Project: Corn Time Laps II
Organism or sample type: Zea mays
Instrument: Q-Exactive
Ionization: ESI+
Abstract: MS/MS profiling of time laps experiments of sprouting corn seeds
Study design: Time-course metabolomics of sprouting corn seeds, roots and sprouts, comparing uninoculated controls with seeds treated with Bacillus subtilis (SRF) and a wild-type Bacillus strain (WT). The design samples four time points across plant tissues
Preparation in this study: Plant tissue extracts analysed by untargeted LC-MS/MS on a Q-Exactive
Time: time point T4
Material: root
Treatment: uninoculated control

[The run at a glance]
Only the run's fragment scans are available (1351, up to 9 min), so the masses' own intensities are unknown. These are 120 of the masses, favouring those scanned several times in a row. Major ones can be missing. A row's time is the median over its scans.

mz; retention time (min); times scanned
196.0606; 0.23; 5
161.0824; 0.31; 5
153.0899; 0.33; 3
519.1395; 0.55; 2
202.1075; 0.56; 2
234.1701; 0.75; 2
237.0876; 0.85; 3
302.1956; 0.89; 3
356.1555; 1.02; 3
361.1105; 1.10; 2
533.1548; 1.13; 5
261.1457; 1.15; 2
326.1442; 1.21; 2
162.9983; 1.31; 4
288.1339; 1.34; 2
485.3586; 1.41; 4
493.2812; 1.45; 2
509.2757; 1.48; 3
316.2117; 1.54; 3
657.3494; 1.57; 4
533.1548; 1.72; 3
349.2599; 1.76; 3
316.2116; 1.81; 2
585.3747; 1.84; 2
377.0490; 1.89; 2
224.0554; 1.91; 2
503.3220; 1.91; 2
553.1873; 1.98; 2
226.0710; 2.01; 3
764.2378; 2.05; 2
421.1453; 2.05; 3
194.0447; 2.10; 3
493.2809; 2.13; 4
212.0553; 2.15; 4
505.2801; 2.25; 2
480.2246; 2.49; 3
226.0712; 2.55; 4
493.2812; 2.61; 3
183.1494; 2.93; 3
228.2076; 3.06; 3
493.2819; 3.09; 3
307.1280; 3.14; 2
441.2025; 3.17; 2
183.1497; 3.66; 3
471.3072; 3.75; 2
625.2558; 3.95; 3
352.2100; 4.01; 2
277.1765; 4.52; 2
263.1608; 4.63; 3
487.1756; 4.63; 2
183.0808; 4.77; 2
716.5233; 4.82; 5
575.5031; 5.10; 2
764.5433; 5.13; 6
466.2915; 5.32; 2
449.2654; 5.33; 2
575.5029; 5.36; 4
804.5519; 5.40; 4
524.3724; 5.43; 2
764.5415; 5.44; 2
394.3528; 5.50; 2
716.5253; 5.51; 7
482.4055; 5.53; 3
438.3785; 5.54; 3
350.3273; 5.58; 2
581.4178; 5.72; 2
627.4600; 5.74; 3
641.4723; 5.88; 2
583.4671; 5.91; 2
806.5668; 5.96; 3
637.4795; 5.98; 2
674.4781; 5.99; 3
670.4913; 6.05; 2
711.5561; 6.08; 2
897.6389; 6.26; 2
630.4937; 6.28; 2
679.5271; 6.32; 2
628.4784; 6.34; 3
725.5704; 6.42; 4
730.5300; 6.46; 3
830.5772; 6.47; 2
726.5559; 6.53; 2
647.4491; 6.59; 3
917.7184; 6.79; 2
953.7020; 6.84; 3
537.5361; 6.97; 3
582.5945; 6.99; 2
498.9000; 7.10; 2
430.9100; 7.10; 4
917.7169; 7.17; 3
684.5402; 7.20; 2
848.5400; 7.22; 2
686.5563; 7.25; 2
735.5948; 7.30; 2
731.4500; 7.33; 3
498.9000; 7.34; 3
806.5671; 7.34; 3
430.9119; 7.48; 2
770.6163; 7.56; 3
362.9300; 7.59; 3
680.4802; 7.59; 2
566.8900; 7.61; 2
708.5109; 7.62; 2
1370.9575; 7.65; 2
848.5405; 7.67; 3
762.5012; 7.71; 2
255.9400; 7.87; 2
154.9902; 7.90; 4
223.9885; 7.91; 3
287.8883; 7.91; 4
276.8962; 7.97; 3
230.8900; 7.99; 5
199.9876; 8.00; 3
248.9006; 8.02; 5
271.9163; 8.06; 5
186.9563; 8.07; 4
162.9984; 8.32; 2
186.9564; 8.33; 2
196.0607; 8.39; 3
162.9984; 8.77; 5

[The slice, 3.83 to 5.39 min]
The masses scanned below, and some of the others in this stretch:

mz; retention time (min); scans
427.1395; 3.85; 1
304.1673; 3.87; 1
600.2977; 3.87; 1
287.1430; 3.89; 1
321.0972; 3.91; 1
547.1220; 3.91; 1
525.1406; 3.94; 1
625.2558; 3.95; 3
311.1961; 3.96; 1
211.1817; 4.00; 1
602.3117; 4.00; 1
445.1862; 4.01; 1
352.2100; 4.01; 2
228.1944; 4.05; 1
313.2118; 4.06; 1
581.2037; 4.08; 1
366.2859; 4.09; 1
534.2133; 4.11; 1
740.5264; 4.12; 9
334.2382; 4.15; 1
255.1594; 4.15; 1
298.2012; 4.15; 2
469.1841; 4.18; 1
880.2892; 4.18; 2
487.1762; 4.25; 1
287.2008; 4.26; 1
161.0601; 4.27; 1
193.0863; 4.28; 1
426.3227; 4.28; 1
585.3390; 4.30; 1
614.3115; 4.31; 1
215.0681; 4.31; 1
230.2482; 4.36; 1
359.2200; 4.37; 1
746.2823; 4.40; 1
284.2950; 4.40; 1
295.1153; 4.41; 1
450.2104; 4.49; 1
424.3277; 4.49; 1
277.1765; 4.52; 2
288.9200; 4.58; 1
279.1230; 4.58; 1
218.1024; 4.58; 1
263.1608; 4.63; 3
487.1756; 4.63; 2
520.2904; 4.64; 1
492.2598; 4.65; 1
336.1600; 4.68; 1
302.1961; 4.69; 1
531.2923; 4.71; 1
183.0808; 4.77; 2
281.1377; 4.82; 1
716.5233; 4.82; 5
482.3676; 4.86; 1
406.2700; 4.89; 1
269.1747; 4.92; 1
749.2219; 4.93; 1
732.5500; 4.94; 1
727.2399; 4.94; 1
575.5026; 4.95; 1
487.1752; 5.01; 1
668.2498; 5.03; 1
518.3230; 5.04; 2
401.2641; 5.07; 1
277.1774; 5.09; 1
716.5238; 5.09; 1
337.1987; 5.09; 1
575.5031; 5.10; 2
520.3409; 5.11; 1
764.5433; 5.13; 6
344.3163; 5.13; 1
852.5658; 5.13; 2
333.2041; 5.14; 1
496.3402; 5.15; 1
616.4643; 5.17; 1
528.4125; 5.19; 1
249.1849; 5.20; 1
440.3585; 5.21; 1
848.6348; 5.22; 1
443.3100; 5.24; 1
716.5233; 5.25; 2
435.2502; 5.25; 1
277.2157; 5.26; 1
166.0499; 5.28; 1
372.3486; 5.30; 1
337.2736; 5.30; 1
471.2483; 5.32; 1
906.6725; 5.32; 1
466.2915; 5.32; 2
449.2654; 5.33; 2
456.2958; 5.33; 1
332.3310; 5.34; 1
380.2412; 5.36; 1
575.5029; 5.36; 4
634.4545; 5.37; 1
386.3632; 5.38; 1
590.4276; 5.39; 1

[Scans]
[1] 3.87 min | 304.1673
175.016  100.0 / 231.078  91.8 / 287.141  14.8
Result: C14H27NO4P+; most likely C14H23O4P as [M+NH4]+. No structure assigned.
Ranked candidates for C14H23O4P [M+NH4]+:
- 0.10 dibutyl phenyl phosphate, CCCCOP(=O)(OCCCC)Oc1ccccc1
- 0.09 (2,4-ditert-butylphenyl) dihydrogen phosphate, CC(C)(C)c1ccc(OP(=O)(O)O)c(C(C)(C)C)c1
- 0.05 (3,5-ditert-butylphenyl) dihydrogen phosphate, CC(C)(C)c1cc(OP(=O)(O)O)cc(C(C)(C)C)c1
- 0.76 something else

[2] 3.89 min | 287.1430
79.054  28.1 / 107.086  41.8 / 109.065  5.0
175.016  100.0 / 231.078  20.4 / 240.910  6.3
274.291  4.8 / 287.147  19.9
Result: C14H24O4P+; most likely C14H23O4P as [M+H]+. No structure assigned.
Ranked candidates for C14H23O4P [M+H]+:
- 0.20 dibutyl phenyl phosphate, CCCCOP(=O)(OCCCC)Oc1ccccc1
- 0.80 something else

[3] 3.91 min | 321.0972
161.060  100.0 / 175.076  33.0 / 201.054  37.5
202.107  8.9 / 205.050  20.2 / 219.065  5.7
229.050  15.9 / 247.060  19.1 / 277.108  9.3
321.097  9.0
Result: Best ion formula, uncertain: C16H17O7+.

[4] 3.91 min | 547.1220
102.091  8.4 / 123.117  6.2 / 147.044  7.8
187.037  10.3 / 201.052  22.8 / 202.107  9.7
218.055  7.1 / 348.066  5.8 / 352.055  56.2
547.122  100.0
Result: C27H24NaO11+; most likely C27H24O11 as [M+Na]+. No structure assigned. A better scan would help confirm this.

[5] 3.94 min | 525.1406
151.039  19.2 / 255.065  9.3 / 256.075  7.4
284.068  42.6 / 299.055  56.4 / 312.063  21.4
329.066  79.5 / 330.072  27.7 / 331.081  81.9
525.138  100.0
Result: Appears at about the same time as scan 4, and together they fit one molecule, C27H24O11, as [M+Na]+ there and [M+H]+ here. That would make the ion C27H25O11+.
Ranked candidates for C27H24O11 [M+H]+:
- 0.20 COc1cc(C(=O)C(CO)Oc2c(OC)cc(-c3cc(=O)c4c(O)cc(O)cc4o3)cc2OC)ccc1O (in silico)
- 0.80 something else

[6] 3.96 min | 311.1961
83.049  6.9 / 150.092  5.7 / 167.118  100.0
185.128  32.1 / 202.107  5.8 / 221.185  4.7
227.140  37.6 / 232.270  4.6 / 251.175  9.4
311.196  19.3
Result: Low-mass fragments fit 150.092 C9H12NO+, 83.049 C5H7O+. Ranked ion formulas (unconfirmed): C16H27N2O4+, score 0.87. Top candidate: [M+H]+ of C16H26N2O4.

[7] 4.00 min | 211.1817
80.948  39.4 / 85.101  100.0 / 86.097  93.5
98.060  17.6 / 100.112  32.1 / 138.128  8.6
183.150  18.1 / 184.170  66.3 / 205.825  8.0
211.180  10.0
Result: Losses from the precursor: HCN to 184.170, C2H4 to 183.150. Best ion formula, uncertain: C12H23N2O+. A better scan would help confirm this.

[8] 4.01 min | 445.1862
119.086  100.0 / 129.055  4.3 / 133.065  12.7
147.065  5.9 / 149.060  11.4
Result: Composition C24H29O8+; not identified further.

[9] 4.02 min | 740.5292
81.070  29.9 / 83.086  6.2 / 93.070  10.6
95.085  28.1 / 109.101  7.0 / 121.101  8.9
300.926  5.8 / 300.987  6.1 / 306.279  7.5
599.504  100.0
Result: Low-mass fragments fit 121.101 C9H13+, 109.101 C8H13+, 95.085 C7H11+, 93.070 C7H9+, 81.070 C6H9+. Ranked ion formulas (unconfirmed): C41H74NO10+, score 0.41; C39H75NNaO10+, score 0.09.

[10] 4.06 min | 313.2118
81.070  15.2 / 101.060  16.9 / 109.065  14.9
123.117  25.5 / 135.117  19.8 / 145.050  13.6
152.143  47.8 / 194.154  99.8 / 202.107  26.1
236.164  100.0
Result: Low-mass fragments fit 152.143 C10H18N+, 135.117 C10H15+, 123.117 C9H15+, 81.070 C6H9+. Ranked ion formulas (unconfirmed): C16H29N2O4+, score 0.66. Top candidate: [M+H]+ of C16H28N2O4.

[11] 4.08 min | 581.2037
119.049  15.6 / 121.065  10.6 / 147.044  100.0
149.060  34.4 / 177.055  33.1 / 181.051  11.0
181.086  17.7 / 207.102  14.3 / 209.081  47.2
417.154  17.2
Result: Best ion formula, uncertain: C31H33O11+.

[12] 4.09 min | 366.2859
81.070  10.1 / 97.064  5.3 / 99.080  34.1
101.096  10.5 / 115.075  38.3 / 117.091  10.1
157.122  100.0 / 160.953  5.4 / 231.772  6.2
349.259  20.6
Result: C18H40NO6+; most likely C18H36O6 as [M+NH4]+. No structure assigned.
Ranked candidates for C18H36O6 [M+NH4]+:
- 0.17 C=CCOCC(C)OCC(C)OCC(C)OCC(C)OCC(C)O
- 0.11 CC1COC(C)COC(C)COC(C)COC(C)COC(C)CO1
- 0.07 1,5,9,13,17,21-hexaoxacyclotetracosane, C1COCCCOCCCOCCCOCCCOCCCOC1
- 0.04 C=CCOC(C)COC(C)COC(C)COC(C)COC(C)CO
- 0.61 something else

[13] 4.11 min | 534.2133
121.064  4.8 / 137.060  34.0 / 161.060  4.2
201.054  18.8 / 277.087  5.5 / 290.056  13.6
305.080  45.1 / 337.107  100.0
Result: Composition C30H32NO8+; not identified further.

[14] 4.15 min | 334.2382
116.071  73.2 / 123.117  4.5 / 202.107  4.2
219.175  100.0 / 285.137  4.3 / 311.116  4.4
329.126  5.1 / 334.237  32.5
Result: Composition C20H32NO3+; not identified further.

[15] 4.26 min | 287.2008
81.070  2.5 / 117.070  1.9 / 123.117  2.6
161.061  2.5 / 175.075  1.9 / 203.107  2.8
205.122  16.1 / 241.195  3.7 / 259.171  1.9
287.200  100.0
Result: Composition C19H27O2+; not identified further.

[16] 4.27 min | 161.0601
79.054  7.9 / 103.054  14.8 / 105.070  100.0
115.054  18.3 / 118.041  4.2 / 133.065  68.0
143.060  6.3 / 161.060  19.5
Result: Composition C10H9O2+; not identified further.

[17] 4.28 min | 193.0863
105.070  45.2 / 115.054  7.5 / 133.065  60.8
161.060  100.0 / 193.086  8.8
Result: Composition C11H13O3+; not identified further.

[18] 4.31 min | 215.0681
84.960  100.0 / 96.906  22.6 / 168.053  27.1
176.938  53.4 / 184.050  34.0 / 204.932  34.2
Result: Composition C11H12NaO3+; not identified further. This ion alone may not settle the call.

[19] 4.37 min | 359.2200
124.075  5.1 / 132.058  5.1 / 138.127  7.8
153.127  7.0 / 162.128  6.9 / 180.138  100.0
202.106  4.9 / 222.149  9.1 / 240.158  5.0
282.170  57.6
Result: Low-mass fragments fit 162.128 C11H16N+, 138.127 C9H16N+.

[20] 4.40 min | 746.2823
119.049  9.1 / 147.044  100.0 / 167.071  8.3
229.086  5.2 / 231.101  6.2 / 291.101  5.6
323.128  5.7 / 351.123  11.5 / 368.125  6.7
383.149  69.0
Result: C40H44NO13+; most likely C40H40O13 as [M+NH4]+. No structure assigned.

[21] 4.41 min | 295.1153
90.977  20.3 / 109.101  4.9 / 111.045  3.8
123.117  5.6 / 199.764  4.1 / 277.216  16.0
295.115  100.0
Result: Best ion formula, uncertain: C13H20NaO6+. This ion alone may not settle the call.

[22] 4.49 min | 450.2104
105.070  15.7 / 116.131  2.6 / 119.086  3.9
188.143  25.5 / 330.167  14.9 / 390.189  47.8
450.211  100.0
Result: Losses from the precursor: C2H4O2 to 390.189. Low-mass fragments fit 119.086 C9H11+, 105.070 C8H9+.

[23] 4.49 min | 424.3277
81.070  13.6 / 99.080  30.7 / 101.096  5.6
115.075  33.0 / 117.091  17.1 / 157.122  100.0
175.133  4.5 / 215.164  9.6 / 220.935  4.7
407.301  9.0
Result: Tentatively C=CCOCC(C)OCC(C)OCC(C)OCC(C)OCC(C)OCC(C)O (C21H42O7, [M+NH4]+).
Ranked candidates for C21H42O7 [M+NH4]+:
- 0.63 C=CCOCC(C)OCC(C)OCC(C)OCC(C)OCC(C)OCC(C)O
- 0.37 something else

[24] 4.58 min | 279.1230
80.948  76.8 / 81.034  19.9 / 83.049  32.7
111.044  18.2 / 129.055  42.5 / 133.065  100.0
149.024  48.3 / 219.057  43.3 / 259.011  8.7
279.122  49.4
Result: Losses from the precursor: C6H10O4 to 133.065. Best ion formula, uncertain: C15H19O5+.

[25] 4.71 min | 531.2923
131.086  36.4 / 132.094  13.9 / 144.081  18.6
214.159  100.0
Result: Low-mass fragments fit 144.081 C10H10N+, 131.086 C10H11+. Ranked ion formulas (unconfirmed): C25H43N2O10+, score 0.17.

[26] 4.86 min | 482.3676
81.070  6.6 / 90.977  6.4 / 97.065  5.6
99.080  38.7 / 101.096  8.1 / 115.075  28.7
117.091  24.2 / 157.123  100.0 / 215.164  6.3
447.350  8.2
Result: C24H52NO8+; most likely C24H48O8 as [M+NH4]+. No structure assigned. Likely class: Organooxygen compounds.
Ranked candidates for C24H48O8 [M+NH4]+:
- 0.18 C=CCOCC(C)OCC(C)OCC(C)OCC(C)OCC(C)OCC(C)OCC(C)O (in silico)
- 0.03 C=CCOC(C)COC(C)COC(C)COC(C)COC(C)COC(C)COC(C)CO (in silico)
- 0.79 something else

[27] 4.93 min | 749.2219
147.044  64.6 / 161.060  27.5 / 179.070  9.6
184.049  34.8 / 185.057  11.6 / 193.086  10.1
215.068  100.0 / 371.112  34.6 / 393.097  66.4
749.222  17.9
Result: C40H38NaO13+; most likely C40H38O13 as [M+Na]+. No structure assigned.

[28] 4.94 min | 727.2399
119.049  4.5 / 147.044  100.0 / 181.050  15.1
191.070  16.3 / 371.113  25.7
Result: Comes out with scan 27, and the two masses fit one molecule, C40H38O13, as [M+Na]+ there and [M+H]+ here. So this ion is probably C40H39O13+.

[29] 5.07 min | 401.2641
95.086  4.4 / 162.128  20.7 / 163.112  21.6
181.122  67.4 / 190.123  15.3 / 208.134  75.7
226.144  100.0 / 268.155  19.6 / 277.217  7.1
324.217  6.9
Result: Best ion formula, uncertain: C20H37N2O6+.

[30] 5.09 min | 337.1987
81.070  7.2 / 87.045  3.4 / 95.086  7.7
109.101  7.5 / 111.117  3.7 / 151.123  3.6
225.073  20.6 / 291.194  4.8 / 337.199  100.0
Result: Losses from the precursor: CH2O2 to 291.194. Low-mass fragments fit 151.123 C9H15N2+, 111.117 C8H15+, 109.101 C8H13+, 95.086 C7H11+, 81.070 C6H9+. Ranked ion formulas (unconfirmed): C15H25N6O3+, score 0.50; C17H30NaO5+, score 0.11. Top candidate: [M+H]+ of C15H24N6O3.

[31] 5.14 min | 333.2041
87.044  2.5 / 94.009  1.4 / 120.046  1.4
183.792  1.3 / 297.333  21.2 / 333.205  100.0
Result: Composition C18H30NaO4+; not identified further. This ion alone may not settle the call.

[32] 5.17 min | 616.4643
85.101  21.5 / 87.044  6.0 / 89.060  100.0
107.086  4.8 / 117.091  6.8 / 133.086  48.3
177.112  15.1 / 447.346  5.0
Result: Tentatively CCCCCCCCCCOCCOCCOCCOCCOCCOCCOCCOCCOCCOCCO or a related isomer (C30H62O11, [M+NH4]+).

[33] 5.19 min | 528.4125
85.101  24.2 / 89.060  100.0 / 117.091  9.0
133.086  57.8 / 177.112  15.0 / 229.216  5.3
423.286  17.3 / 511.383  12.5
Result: Tentatively CCCCCCCCCCOCCOCCOCCOCCOCCOCCOCCOCCO or a related isomer (C26H54O9, [M+NH4]+).

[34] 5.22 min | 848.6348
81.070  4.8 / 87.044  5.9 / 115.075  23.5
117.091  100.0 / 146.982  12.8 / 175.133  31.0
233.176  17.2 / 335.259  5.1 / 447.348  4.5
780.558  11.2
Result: [M+NH4]+ of C42H86O15, probably CC(O)COC(C)COC(C)COC(C)COC(C)COC(C)COC(C)COC(C)COC(C)COC(C)COC(C)COC(C)COC(C)COC(C)CO.
Ranked candidates for C42H86O15 [M+NH4]+:
- 0.77 CC(O)COC(C)COC(C)COC(C)COC(C)COC(C)COC(C)COC(C)COC(C)COC(C)COC(C)COC(C)COC(C)COC(C)CO
- 0.23 something else

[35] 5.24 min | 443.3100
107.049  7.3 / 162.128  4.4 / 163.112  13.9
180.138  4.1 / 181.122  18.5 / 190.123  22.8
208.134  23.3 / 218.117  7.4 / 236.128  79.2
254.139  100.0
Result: Low-mass fragments fit 163.112 C11H15O+. Ranked ion formulas (unconfirmed): C23H43N2O6+, score 0.10.

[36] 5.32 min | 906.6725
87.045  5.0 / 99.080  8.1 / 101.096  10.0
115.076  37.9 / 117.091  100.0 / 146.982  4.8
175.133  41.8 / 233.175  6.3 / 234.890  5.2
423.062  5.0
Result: [M+NH4]+ of C45H92O16, probably CC(O)COC(C)COC(C)COC(C)COC(C)COC(C)COC(C)COC(C)COC(C)COC(C)COC(C)COC(C)COC(C)COC(C)COC(C)CO. Likely class: Organooxygen compounds.
Ranked candidates for C45H92O16 [M+NH4]+:
- 0.76 CC(O)COC(C)COC(C)COC(C)COC(C)COC(C)COC(C)COC(C)COC(C)COC(C)COC(C)COC(C)COC(C)COC(C)COC(C)CO
- 0.24 something else

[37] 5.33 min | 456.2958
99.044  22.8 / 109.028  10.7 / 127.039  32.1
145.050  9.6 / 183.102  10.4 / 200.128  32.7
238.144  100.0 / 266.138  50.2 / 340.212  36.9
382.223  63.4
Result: Best ion formula, uncertain: C24H42NO7+.

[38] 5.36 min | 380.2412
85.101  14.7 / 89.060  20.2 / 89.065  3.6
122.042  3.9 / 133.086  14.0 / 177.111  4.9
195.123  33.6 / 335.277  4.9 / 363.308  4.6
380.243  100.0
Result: Best ion formula, uncertain: C19H35NNaO5+.

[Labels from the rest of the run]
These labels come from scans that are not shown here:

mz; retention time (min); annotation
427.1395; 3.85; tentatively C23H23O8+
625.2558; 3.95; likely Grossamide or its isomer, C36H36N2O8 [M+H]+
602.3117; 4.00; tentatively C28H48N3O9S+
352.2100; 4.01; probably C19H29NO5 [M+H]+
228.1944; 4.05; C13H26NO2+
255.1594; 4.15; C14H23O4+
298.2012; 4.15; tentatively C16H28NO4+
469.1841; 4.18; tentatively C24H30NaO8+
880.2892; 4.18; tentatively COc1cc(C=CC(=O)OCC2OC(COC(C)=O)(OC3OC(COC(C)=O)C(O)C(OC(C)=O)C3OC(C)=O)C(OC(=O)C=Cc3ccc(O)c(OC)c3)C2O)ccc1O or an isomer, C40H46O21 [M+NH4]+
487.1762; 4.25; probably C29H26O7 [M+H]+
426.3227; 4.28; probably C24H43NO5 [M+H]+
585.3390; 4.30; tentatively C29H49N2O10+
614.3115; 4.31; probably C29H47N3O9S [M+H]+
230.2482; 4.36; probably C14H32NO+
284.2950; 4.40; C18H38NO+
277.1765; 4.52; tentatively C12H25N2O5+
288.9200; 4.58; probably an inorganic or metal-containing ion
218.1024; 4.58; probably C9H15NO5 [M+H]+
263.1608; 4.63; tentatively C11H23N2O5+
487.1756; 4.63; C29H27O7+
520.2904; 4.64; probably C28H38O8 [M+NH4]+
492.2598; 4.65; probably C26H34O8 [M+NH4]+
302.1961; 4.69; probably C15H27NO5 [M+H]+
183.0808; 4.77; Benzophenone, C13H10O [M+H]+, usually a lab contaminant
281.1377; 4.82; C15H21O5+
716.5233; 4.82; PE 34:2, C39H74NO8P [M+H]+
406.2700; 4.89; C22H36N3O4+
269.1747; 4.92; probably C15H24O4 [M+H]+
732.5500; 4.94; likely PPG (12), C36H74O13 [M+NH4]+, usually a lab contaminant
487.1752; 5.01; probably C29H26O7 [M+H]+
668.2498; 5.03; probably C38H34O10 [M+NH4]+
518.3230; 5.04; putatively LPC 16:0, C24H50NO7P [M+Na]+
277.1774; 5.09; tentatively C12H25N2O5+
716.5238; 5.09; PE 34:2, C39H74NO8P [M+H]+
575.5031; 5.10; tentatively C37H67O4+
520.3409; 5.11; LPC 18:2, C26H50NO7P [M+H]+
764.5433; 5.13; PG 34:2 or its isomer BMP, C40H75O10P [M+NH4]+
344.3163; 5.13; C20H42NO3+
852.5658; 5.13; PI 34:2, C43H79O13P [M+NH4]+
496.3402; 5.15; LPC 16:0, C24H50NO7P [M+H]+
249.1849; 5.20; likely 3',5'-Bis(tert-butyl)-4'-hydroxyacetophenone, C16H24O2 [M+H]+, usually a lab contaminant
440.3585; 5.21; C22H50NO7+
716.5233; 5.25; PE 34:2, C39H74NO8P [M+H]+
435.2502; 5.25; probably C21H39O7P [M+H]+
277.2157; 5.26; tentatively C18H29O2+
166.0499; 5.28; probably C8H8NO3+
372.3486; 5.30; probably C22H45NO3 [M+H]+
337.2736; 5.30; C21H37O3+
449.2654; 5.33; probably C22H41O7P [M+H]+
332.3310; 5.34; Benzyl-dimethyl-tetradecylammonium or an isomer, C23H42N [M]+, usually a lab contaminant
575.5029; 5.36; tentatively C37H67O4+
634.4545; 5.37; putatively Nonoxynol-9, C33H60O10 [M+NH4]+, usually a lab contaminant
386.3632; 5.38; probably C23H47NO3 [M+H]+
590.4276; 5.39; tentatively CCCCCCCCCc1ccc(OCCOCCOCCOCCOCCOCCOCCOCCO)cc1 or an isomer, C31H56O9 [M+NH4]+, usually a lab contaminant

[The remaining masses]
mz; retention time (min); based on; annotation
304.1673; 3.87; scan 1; probably C14H23O4P [M+NH4]+
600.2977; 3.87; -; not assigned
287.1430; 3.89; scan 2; probably C14H23O4P [M+H]+
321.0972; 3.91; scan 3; tentatively C16H17O7+
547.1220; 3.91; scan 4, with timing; probably [M+Na]+ of the molecule that gives 525.1406 (C27H24O11)
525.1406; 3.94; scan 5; probably C27H24O11 [M+H]+
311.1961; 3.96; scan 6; not assigned
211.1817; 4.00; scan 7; tentatively C12H23N2O+
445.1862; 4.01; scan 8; C24H29O8+
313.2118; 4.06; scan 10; not assigned
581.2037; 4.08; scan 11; tentatively C31H33O11+
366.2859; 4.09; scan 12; probably C18H36O6 [M+NH4]+
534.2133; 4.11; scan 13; C30H32NO8+
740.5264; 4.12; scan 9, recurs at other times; not assigned (perhaps background, or a peak's tail)
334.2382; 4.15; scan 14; C20H32NO3+
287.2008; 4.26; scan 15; C19H27O2+
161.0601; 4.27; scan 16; C10H9O2+
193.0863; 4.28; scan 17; C11H13O3+
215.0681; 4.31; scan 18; probably C11H12NaO3+
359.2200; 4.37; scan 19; not assigned
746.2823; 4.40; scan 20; probably C40H40O13 [M+NH4]+
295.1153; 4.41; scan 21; tentatively C13H20NaO6+
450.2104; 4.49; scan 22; not assigned
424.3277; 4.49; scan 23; tentatively C=CCOCC(C)OCC(C)OCC(C)OCC(C)OCC(C)OCC(C)O, C21H42O7 [M+NH4]+, usually a lab contaminant
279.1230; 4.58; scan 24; tentatively C15H19O5+
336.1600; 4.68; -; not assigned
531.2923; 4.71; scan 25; not assigned
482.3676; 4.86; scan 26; probably C24H48O8 [M+NH4]+
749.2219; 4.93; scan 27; probably C40H38O13 [M+Na]+
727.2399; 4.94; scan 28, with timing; probably [M+H]+ of the molecule that gives 749.2219 (C40H38O13)
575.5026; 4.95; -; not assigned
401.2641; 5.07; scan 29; tentatively C20H37N2O6+
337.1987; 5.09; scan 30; not assigned
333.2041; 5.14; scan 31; probably C18H30NaO4+
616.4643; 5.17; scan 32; tentatively CCCCCCCCCCOCCOCCOCCOCCOCCOCCOCCOCCOCCOCCO or an isomer, C30H62O11 [M+NH4]+, usually a lab contaminant
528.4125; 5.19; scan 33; tentatively CCCCCCCCCCOCCOCCOCCOCCOCCOCCOCCOCCO or an isomer, C26H54O9 [M+NH4]+, usually a lab contaminant
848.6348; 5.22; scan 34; likely CC(O)COC(C)COC(C)COC(C)COC(C)COC(C)COC(C)COC(C)COC(C)COC(C)COC(C)COC(C)COC(C)COC(C)CO, C42H86O15 [M+NH4]+, usually a lab contaminant
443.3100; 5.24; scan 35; not assigned
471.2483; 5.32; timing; probably [M+Na]+ of the molecule that gives 449.2654 (C22H41O7P)
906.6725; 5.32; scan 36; likely CC(O)COC(C)COC(C)COC(C)COC(C)COC(C)COC(C)COC(C)COC(C)COC(C)COC(C)COC(C)COC(C)COC(C)COC(C)CO, C45H92O16 [M+NH4]+, usually a lab contaminant
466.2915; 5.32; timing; probably [M+NH4]+ of the molecule that gives 449.2654 (C22H41O7P)
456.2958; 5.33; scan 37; tentatively C24H42NO7+
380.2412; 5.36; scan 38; tentatively C19H35NNaO5+

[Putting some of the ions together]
- At 3.94 min, 2 masses probably come from one molecule, C27H24O11: 525.1406 [M+H]+ and 547.1220 [M+Na]+.
- At 4.93 min, 2 masses probably come from one molecule, C40H38O13: 749.2219 [M+Na]+ and 727.2399 [M+H]+.
- At 5.33 min, 3 masses probably come from one molecule, C22H41O7P: 449.2654 [M+H]+, 471.2483 [M+Na]+ and 466.2915 [M+NH4]+.